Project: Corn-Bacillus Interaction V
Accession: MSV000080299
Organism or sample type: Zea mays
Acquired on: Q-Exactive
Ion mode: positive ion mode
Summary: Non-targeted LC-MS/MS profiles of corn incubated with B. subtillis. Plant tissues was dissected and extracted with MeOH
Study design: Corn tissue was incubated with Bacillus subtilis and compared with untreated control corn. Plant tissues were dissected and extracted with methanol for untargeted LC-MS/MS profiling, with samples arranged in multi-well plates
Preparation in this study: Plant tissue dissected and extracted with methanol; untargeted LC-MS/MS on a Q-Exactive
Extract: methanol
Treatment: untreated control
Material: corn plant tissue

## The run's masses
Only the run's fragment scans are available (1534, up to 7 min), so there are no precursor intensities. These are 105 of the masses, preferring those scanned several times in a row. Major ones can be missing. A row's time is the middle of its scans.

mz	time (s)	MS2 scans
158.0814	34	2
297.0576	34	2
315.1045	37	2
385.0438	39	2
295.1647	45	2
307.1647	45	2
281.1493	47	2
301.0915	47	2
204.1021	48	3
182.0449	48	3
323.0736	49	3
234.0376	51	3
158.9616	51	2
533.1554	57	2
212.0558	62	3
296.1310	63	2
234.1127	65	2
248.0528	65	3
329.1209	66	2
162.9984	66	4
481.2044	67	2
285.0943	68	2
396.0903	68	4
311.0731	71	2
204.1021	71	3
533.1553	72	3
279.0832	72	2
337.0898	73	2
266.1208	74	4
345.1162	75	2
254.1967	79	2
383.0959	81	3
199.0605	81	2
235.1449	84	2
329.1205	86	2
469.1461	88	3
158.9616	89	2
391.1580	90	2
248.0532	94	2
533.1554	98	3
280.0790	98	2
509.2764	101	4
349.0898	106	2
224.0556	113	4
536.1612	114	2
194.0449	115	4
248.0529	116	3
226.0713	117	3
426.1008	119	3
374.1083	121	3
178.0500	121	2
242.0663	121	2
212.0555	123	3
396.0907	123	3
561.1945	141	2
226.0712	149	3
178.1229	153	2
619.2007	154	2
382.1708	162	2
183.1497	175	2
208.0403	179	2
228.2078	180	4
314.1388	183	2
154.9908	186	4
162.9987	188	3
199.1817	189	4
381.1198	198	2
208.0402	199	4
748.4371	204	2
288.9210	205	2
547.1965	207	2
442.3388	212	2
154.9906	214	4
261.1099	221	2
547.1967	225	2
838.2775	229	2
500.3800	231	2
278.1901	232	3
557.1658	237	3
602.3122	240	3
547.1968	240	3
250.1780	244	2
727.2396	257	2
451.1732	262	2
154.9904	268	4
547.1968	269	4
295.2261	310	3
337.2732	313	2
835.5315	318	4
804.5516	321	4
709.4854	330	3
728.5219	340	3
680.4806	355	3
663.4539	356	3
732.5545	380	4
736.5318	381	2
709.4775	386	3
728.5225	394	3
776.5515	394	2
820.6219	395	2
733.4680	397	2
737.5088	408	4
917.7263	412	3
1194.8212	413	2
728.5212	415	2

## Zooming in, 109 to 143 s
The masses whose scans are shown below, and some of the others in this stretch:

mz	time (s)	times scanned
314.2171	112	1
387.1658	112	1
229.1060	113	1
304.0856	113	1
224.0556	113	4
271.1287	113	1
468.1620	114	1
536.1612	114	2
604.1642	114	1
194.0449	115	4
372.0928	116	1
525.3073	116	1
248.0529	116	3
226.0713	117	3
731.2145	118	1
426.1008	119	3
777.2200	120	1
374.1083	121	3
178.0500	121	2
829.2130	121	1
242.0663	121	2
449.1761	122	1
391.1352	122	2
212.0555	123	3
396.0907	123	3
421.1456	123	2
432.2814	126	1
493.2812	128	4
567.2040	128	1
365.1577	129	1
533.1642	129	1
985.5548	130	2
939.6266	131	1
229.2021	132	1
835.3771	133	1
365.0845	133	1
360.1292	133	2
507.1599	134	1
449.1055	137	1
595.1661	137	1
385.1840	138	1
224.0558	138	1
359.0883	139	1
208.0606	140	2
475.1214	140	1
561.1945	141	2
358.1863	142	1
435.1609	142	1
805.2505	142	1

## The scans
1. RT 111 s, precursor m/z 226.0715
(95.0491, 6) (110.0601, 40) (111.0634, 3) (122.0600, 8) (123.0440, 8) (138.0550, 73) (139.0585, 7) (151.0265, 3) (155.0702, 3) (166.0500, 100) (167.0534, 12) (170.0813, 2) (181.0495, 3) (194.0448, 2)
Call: Tentative: HDMBOA (C10H11NO5, [M+H]+), OC1Oc2cc(OC)ccc2N(OC)C1=O, or a close isomer.
Peaks:
  110.0601 C6H8NO+
  122.0600 C7H8NO+
  138.0550 C7H8NO2+ (loss of C3H4O3)
  155.0702 C8H11O3+ (loss of C2HNO2)
  166.0500 C8H8NO3+ (loss of C2H4O2)

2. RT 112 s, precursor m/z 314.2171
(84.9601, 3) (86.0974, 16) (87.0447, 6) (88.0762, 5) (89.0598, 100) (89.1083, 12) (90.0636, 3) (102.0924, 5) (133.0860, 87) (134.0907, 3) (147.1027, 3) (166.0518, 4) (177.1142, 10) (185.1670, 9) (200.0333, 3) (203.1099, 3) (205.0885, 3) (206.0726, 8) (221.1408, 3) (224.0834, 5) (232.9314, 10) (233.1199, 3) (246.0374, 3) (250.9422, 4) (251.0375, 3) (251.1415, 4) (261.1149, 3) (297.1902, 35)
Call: [M+NH4]+ of C13H28O7; best candidate, uncertain: hexaethylene glycol monomethyl ether, COCCOCCOCCOCCOCCOCCO.
Candidates for C13H28O7 [M+NH4]+, with the chance of each:
  hexaethylene glycol monomethyl ether, COCCOCCOCCOCCOCCOCCO, p=51%
  OCCCOCCOCCOCCOCCOCCO, p=10%
  something else, p=39%
Peaks:
  87.0447 C4H7O2+
  89.0598 C4H9O2+
  133.0860 C6H13O3+
  297.1902 C13H29O7+ (loss of NH3)

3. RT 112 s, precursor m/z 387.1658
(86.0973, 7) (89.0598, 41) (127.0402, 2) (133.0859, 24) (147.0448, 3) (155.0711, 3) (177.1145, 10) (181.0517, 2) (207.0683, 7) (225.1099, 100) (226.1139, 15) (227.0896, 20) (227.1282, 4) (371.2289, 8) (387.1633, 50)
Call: Small ions: 89.0598 C4H9O2+, 86.0973 C5H12N+. Possible markers: 89.0598 (polyethylene glycol unit).

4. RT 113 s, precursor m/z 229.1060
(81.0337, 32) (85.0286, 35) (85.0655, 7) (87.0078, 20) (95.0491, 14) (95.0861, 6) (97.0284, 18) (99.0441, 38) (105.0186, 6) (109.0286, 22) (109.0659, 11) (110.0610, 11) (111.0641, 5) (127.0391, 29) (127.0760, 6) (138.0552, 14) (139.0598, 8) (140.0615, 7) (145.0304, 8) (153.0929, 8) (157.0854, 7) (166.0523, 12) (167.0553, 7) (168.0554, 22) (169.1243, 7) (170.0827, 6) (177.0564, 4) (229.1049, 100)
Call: Ion formula probably C9H18NaO5+. Another ion of the same compound would help confirm this.
Peaks:
  81.0337 C5H5O+
  85.0286 C4H5O2+
  85.0655 C5H9O+
  87.0078 C3H3O3+
  95.0491 C6H7O+
  95.0861 C7H11+
  97.0284 C5H5O2+
  99.0441 C5H7O2+
  105.0186 C3H5O4+
  109.0286 C6H5O2+
  127.0391 C6H7O3+
  127.0760 C7H11O2+
  139.0598 C4H11O5+ (loss of C5H7Na)
  157.0854 C8H13O3+
  229.1049 C9H18NaO5+ (precursor)

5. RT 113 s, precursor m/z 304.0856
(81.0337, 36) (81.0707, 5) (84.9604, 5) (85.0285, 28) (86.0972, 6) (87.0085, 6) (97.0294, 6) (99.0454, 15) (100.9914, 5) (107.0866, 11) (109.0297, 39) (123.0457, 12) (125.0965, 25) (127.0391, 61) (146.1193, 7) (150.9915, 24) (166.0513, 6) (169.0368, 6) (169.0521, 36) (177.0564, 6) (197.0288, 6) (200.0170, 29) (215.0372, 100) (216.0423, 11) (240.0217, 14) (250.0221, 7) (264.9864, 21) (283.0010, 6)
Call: Small ions: 125.0965 C8H13O+, 87.0085 C3H3O3+, 86.0972 C5H12N+, 85.0285 C4H5O2+, 81.0707 C6H9+, 81.0337 C5H5O+.

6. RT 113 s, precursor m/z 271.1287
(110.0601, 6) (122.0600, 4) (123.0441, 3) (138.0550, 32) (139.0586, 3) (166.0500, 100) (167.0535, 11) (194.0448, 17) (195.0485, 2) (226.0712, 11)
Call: Ion formula probably C12H19N2O5+.
Candidates for C12H15NO5 [M+NH4]+, with the chance of each:
  CCOC1Oc2cc(OC)ccc2N(OC)C1=O (in silico), p=11%
  something else, p=89%
Peaks:
  110.0601 C6H8NO+
  138.0550 C7H8NO2+
  166.0500 C8H8NO3+
  194.0448 C9H8NO4+
  226.0712 C10H12NO5+ (loss of C2H7N)

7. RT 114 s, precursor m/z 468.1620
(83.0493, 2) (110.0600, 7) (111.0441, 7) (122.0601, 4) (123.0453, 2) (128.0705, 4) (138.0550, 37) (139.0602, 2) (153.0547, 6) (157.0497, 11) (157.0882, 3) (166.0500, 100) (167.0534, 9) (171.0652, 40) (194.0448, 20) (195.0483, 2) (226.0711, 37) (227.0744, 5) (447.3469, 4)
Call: Comes out with scan 1, and together they fit one molecule, C10H11NO5, as [M+H]+ there and [2M+NH4]+ here. [2M+NH4]+ of C10H11NO5; best candidate, uncertain: HDMBOA, COc1ccc2c(c1)OC(O)C(=O)N2OC. Another ion of the same compound would help confirm this.
Peaks:
  110.0600 C6H8NO+
  111.0441 C6H7O2+
  138.0550 C7H8NO2+
  153.0547 C8H9O3+
  157.0497 C7H9O4+
  166.0500 C8H8NO3+
  171.0652 C8H11O4+
  194.0448 C9H8NO4+
  226.0711 C10H12NO5+

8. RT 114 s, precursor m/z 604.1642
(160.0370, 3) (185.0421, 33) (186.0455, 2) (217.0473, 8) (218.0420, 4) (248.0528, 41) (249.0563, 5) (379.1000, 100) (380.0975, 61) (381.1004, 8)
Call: Likely formula C26H31NO14 ([M+Na]+, ion C26H31NNaO14+).
Peaks:
  185.0421 C6H10NaO5+
  217.0473 C10H10NaO4+
  218.0420 C9H9NNaO4+
  248.0528 C10H11NNaO5+
  379.1000 C16H20NaO9+

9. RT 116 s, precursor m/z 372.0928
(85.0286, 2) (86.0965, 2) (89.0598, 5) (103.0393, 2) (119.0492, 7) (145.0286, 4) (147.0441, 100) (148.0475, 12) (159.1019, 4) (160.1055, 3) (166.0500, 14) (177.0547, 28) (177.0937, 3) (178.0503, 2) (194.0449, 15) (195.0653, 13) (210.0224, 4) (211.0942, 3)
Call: Ion formula probably C15H18NO10+.
Peaks:
  89.0598 C4H9O2+
  119.0492 C8H7O+
  147.0441 C9H7O2+
  166.0500 C8H8NO3+
  177.0547 C10H9O3+
  194.0449 C9H8NO4+
  195.0653 C10H11O4+

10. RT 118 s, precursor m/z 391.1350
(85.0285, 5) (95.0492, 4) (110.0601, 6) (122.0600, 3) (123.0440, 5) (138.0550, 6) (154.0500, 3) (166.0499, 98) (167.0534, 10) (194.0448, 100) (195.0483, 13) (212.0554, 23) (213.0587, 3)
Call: [M+NH4]+ of C15H19NO10: DIMBOA + O-Hex, COc1ccc2c(c1)OC(OC1OC(CO)C(O)C(O)C1O)C(=O)N2O, or an isomer much like it.
Peaks:
  85.0285 C4H5O2+
  110.0601 C6H8NO+
  123.0440 C7H7O2+
  138.0550 C7H8NO2+
  166.0499 C8H8NO3+
  194.0448 C9H8NO4+
  212.0554 C9H10NO5+

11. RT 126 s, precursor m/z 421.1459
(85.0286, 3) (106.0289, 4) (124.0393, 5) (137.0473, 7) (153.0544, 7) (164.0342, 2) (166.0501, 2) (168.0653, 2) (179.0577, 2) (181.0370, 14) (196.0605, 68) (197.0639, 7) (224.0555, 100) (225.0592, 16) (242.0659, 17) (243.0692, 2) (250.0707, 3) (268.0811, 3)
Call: Likely COc1ccc2c(c1OC)OC(OC1OC(CO)C(O)C(O)C1O)C(=O)N2O or a close isomer (C16H21NO11, [M+NH4]+).
Peaks:
  106.0289 C6H4NO+
  124.0393 C6H6NO2+
  153.0544 C8H9O3+
  181.0370 C8H7NO4+•
  196.0605 C9H10NO4+
  224.0555 C10H10NO5+
  242.0659 C10H12NO6+

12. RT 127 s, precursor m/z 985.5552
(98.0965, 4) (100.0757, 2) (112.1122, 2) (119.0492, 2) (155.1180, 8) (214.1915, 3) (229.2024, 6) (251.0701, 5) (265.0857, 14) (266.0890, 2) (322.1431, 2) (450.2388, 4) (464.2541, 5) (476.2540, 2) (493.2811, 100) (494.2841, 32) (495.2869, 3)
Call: Ion formula probably C56H73N8O8+.
Peaks:
  98.0965 C6H12N+
  155.1180 C8H15N2O+
  229.2024 C11H25N4O+
  251.0701 C16H11O3+

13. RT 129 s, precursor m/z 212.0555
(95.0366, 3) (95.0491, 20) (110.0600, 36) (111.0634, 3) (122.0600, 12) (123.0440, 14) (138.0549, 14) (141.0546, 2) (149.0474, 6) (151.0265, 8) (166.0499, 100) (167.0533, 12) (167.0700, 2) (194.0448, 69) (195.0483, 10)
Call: Likely DIMBOA, COc1ccc2c(c1)OC(O)C(=O)N2O (C9H9NO5, [M+H]+).
Candidates for C9H9NO5 [M+H]+, with the chance of each:
  DIMBOA, COc1ccc2c(c1)OC(O)C(=O)N2O, p=79%
  something else, p=21%
Peaks:
  95.0491 C6H7O+
  110.0600 C6H8NO+
  122.0600 C7H8NO+ (loss of C2H2O4)
  123.0440 C7H7O2+ (loss of C2H3NO3)
  138.0549 C7H8NO2+ (loss of C2H2O3)
  166.0499 C8H8NO3+ (loss of CH2O2)
  194.0448 C9H8NO4+ (loss of H2O)

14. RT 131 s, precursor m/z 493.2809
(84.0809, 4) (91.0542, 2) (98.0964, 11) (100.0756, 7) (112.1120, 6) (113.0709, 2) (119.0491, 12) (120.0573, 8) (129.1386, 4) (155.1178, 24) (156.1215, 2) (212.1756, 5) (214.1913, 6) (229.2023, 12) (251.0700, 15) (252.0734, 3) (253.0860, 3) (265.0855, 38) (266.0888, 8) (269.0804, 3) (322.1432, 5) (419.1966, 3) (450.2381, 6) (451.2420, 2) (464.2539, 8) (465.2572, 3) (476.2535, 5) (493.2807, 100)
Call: Tentatively O=C1C2c3cc(ccc3OC2c2ccc(O)cc2)C2CC(O)=NCCCN1CCCCNCCCN2 or a related isomer (C28H36N4O4, [M+H]+). Likely class: 2-arylbenzofuran flavonoids.
Candidates for C28H36N4O4 [M+H]+, with the chance of each:
  O=C1C2c3cc(ccc3OC2c2ccc(O)cc2)C2CC(O)=NCCCN1CCCCNCCCN2, p=35%
  O=C1CC2NCCCNCCCCN(CCCN1)C(=O)C=Cc1ccc(O)c(c1)Oc1ccc2cc1, p=12%
  O=C1CC2NCCCNCCCCN(CCCN1)C(=O)C1c3c(cccc32)OC1c1ccc(O)cc1, p=11%
  O=C1CC2NCCCCNCCCN(CCCN1)C(=O)C1c3cc2ccc3OC1c1ccc(O)cc1, p=6%
  something else, p=36%
Peaks:
  84.0809 C5H10N+
  91.0542 C7H7+
  98.0964 C6H12N+
  100.0756 C5H10NO+
  112.1120 C7H14N+
  113.0709 C5H9N2O+
  119.0491 C8H7O+
  120.0573 C8H8O+•
  129.1386 C7H17N2+
  155.1178 C8H15N2O+
  212.1756 C11H22N3O+
  214.1913 C11H24N3O+
  229.2023 C11H25N4O+
  251.0700 C16H11O3+
  253.0860 C16H13O3+
  265.0855 C17H13O3+
  269.0804 C16H13O4+
  322.1432 C20H20NO3+
  419.1966 C25H27N2O4+ (loss of C3H10N2)
  450.2381 C26H32N3O4+ (loss of C2H5N)
  464.2539 C27H34N3O4+ (loss of CH3N)
  476.2535 C28H34N3O4+ (loss of NH3)
  493.2807 C28H37N4O4+ (precursor)

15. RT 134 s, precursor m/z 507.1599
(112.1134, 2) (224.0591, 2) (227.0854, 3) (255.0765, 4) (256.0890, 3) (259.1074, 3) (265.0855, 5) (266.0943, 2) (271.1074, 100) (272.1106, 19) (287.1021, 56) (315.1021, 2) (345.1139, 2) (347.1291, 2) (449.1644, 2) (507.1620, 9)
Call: Tentative formulas, best first: C23H27N2O11+, score 0.12.

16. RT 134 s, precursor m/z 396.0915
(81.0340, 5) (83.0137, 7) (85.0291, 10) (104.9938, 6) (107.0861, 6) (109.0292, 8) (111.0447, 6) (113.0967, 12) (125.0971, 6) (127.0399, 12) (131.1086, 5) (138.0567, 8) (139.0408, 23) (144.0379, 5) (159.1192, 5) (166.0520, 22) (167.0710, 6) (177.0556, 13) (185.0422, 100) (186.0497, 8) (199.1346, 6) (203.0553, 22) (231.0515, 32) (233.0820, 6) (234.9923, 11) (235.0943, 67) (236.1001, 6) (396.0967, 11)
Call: This mass peaks at the same time as that of scan 10, and the two masses fit one molecule, C15H19NO10, as [M+NH4]+ there and [M+Na]+ here. Tentatively DIMBOA + O-Hex, COc1ccc2c(c1)OC(OC1OC(CO)C(O)C(O)C1O)C(=O)N2O or a related isomer (C15H19NO10, [M+Na]+). A better scan would help confirm this.
Peaks:
  81.0340 C5H5O+
  83.0137 C4H3O2+
  85.0291 C4H5O2+
  104.9938 C4H2NaO2+
  107.0861 C8H11+
  109.0292 C6H5O2+
  111.0447 C6H7O2+
  113.0967 C7H13O+
  125.0971 C8H13O+
  127.0399 C6H7O3+
  167.0710 C9H11O3+
  177.0556 C10H9O3+
  185.0422 C6H10NaO5+
  203.0553 C8H11O6+
  233.0820 C13H13O4+
  235.0943 C11H16NaO4+

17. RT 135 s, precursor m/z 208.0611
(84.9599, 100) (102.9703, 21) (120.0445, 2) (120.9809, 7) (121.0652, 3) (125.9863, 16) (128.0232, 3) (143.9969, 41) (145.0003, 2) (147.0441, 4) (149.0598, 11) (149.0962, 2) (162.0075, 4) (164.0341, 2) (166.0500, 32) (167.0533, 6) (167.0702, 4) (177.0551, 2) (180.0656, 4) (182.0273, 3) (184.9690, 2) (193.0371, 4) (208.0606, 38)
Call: Likely calcium adduct ion: CaC4H14N3O4+.

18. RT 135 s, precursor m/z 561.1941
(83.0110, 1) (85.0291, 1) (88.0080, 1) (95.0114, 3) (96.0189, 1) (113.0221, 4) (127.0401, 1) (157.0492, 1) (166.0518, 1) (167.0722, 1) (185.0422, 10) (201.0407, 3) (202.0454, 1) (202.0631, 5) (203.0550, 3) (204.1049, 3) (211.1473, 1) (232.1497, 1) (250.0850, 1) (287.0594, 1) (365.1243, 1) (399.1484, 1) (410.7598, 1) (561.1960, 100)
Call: Likely COc1ccc(C(OC2OC(CO)C(O)C(O)C2O)C(CO)Oc2ccc(C=CCO)cc2OC)cc1O or a close isomer (C26H34O12, [M+Na]+).
Candidates for C26H34O12 [M+Na]+, with the chance of each:
  COc1ccc(C(OC2OC(CO)C(O)C(O)C2O)C(CO)Oc2ccc(C=CCO)cc2OC)cc1O, p=18%
  COc1cc(C(O)C(COC2OC(CO)C(O)C(O)C2O)Oc2ccc(C=CCO)cc2OC)ccc1O, p=10%
  something else, p=72%
Peaks:
  83.0110 C2H4NaO2+
  85.0291 C4H5O2+
  95.0114 C3H4NaO2+
  157.0492 C7H9O4+
  185.0422 C6H10NaO5+
  202.0631 C12H10O3+•
  203.0550 C8H11O6+
  211.1473 C16H19+
  287.0594 C8H15O11+
  365.1243 C18H21O8+
  561.1960 C26H34NaO12+ (precursor)

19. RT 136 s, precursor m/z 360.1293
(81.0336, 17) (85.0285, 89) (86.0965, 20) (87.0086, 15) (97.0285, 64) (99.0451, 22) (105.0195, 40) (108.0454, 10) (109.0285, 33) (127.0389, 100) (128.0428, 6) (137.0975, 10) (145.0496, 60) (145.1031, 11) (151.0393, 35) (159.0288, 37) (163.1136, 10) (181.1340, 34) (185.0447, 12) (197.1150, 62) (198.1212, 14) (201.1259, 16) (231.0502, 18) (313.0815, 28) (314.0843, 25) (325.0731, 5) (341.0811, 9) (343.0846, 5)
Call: Likely O=C(O)CC(=O)OCC1OC(Oc2ccccc2)C(O)C(O)C1O or a close isomer (C15H18O9, [M+NH4]+).
Peaks:
  81.0336 C5H5O+
  85.0285 C4H5O2+
  87.0086 C3H3O3+
  97.0285 C5H5O2+
  99.0451 C5H7O2+
  109.0285 C6H5O2+
  127.0389 C6H7O3+
  145.0496 C6H9O4+
  151.0393 C8H7O3+
  159.0288 C6H7O5+
  185.0447 C8H9O5+
  231.0502 C9H11O7+

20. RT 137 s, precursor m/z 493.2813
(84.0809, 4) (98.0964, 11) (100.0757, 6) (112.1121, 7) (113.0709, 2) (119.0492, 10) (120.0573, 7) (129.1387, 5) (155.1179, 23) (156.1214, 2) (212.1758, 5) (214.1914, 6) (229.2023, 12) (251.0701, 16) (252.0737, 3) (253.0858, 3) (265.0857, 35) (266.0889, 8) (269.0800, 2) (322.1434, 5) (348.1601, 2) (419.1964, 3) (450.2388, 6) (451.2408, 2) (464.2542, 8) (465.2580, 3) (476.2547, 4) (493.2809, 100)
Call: Tentatively O=C1C2c3cc(ccc3OC2c2ccc(O)cc2)C2CC(O)=NCCCN1CCCCNCCCN2 or a related isomer (C28H36N4O4, [M+H]+).
Candidates for C28H36N4O4 [M+H]+, with the chance of each:
  O=C1C2c3cc(ccc3OC2c2ccc(O)cc2)C2CC(O)=NCCCN1CCCCNCCCN2, p=35%
  O=C1CC2NCCCNCCCCN(CCCN1)C(=O)C=Cc1ccc(O)c(c1)Oc1ccc2cc1, p=12%
  O=C1CC2NCCCNCCCCN(CCCN1)C(=O)C1c3c(cccc32)OC1c1ccc(O)cc1, p=11%
  O=C1CC2NCCCCNCCCN(CCCN1)C(=O)C1c3cc2ccc3OC1c1ccc(O)cc1, p=6%
  something else, p=36%
Peaks:
  84.0809 C5H10N+
  98.0964 C6H12N+
  100.0757 C5H10NO+
  112.1121 C7H14N+
  113.0709 C5H9N2O+
  119.0492 C8H7O+
  120.0573 C8H8O+•
  129.1387 C7H17N2+
  155.1179 C8H15N2O+
  212.1758 C11H22N3O+
  214.1914 C11H24N3O+
  229.2023 C11H25N4O+
  251.0701 C16H11O3+
  253.0858 C16H13O3+
  265.0857 C17H13O3+
  269.0800 C16H13O4+
  322.1434 C20H20NO3+
  348.1601 C22H22NO3+
  419.1964 C25H27N2O4+ (loss of C3H10N2)
  450.2388 C26H32N3O4+ (loss of C2H5N)
  464.2542 C27H34N3O4+ (loss of CH3N)
  476.2547 C28H34N3O4+ (loss of NH3)
  493.2809 C28H37N4O4+ (precursor)

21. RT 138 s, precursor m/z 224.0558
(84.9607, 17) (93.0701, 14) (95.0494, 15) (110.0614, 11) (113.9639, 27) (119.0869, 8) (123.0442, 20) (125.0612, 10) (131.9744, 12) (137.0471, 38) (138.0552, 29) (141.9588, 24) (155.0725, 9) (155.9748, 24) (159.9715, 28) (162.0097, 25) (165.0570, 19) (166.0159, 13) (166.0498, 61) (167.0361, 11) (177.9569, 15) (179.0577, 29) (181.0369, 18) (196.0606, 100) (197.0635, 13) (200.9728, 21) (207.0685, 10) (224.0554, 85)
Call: Likely formula C10H9NO5 ([M+H]+, ion C10H10NO5+).
Peaks:
  93.0701 C7H9+
  95.0494 C6H7O+
  123.0442 C7H7O2+
  137.0471 C7H7NO2+•
  138.0552 C7H8NO2+ (loss of C3H2O3)
  166.0498 C8H8NO3+ (loss of C2H2O2)
  179.0577 C9H9NO3+•
  181.0369 C8H7NO4+•
  196.0606 C9H10NO4+ (loss of CO)
  224.0554 C10H10NO5+ (precursor)

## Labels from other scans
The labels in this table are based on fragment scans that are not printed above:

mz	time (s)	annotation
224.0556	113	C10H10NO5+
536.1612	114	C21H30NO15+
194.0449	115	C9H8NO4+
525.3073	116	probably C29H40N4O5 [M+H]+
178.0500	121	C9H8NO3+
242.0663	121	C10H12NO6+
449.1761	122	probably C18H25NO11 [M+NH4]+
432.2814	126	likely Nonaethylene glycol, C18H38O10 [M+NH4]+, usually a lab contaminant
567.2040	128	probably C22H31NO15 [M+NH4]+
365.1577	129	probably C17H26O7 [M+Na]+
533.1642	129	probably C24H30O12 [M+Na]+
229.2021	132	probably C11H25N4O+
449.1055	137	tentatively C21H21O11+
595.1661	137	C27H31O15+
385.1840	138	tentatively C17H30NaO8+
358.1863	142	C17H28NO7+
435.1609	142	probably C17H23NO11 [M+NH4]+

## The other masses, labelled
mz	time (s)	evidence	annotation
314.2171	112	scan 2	tentatively hexaethylene glycol monomethyl ether, C13H28O7 [M+NH4]+, usually a lab contaminant
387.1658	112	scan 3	unlabelled
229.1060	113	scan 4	tentatively C9H18NaO5+
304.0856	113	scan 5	unlabelled
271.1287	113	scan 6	tentatively C12H19N2O5+
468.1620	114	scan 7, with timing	probably [2M+NH4]+ of the molecule that gives 226.0713 (tentatively HDMBOA or an isomer)
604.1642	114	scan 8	probably C26H31NO14 [M+Na]+
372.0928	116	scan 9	tentatively C15H18NO10+
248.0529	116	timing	probably [M+Na]+ of the molecule that gives 226.0713 (tentatively HDMBOA or an isomer)
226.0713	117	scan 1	tentatively HDMBOA or an isomer, C10H11NO5 [M+H]+
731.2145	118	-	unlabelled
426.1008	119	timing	probably [M+Na]+ of the molecule that gives 421.1456 (C16H21NO11)
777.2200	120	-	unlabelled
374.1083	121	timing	probably [M+H]+ of the molecule that gives 391.1352 (DIMBOA + O-Hex or an isomer)
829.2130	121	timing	probably [2M+Na]+ of the molecule that gives 421.1456 (C16H21NO11)
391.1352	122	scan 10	DIMBOA + O-Hex or an isomer, C15H19NO10 [M+NH4]+
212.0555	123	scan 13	likely DIMBOA, C9H9NO5 [M+H]+
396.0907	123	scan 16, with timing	probably [M+Na]+ of the molecule that gives 391.1352 (DIMBOA + O-Hex or an isomer)
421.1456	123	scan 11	likely COc1ccc2c(c1OC)OC(OC1OC(CO)C(O)C(O)C1O)C(=O)N2O or an isomer, C16H21NO11 [M+NH4]+
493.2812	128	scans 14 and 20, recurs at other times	tentatively O=C1C2c3cc(ccc3OC2c2ccc(O)cc2)C2CC(O)=NCCCN1CCCCNCCCN2 or an isomer, C28H36N4O4 [M+H]+ (perhaps background, or a peak's tail)
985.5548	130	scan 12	tentatively C56H73N8O8+
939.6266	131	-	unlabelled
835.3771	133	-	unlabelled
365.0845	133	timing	probably [M+Na]+ of the molecule that gives 360.1292 (likely O=C(O)CC(=O)OCC1OC(Oc2ccccc2)C(O)C(O)C1O or an isomer)
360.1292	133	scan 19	likely O=C(O)CC(=O)OCC1OC(Oc2ccccc2)C(O)C(O)C1O or an isomer, C15H18O9 [M+NH4]+
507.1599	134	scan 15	unlabelled
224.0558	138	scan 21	probably C10H9NO5 [M+H]+
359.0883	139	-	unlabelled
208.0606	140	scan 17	probably a calcium adduct ion
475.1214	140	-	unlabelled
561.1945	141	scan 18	likely COc1ccc(C(OC2OC(CO)C(O)C(O)C2O)C(CO)Oc2ccc(C=CCO)cc2OC)cc1O or an isomer, C26H34O12 [M+Na]+
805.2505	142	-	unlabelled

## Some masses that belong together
- At 117 s, 3 masses probably come from one molecule, tentatively HDMBOA or an isomer (C10H11NO5): 226.0713 [M+H]+, 248.0529 [M+Na]+ and 468.1620 [2M+NH4]+.
- At 122 s, 3 masses probably come from one molecule, DIMBOA + O-Hex or an isomer (C15H19NO10): 391.1352 [M+NH4]+, 374.1083 [M+H]+ and 396.0907 [M+Na]+.
- At 123 s, 3 masses probably come from one molecule, likely COc1ccc2c(c1OC)OC(OC1OC(CO)C(O)C(O)C1O)C(=O)N2O or an isomer (C16H21NO11): 421.1456 [M+NH4]+, 426.1008 [M+Na]+ and 829.2130 [2M+Na]+.
- At 133 s, 2 masses probably come from one molecule, likely O=C(O)CC(=O)OCC1OC(Oc2ccccc2)C(O)C(O)C1O or an isomer (C15H18O9): 360.1292 [M+NH4]+ and 365.0845 [M+Na]+.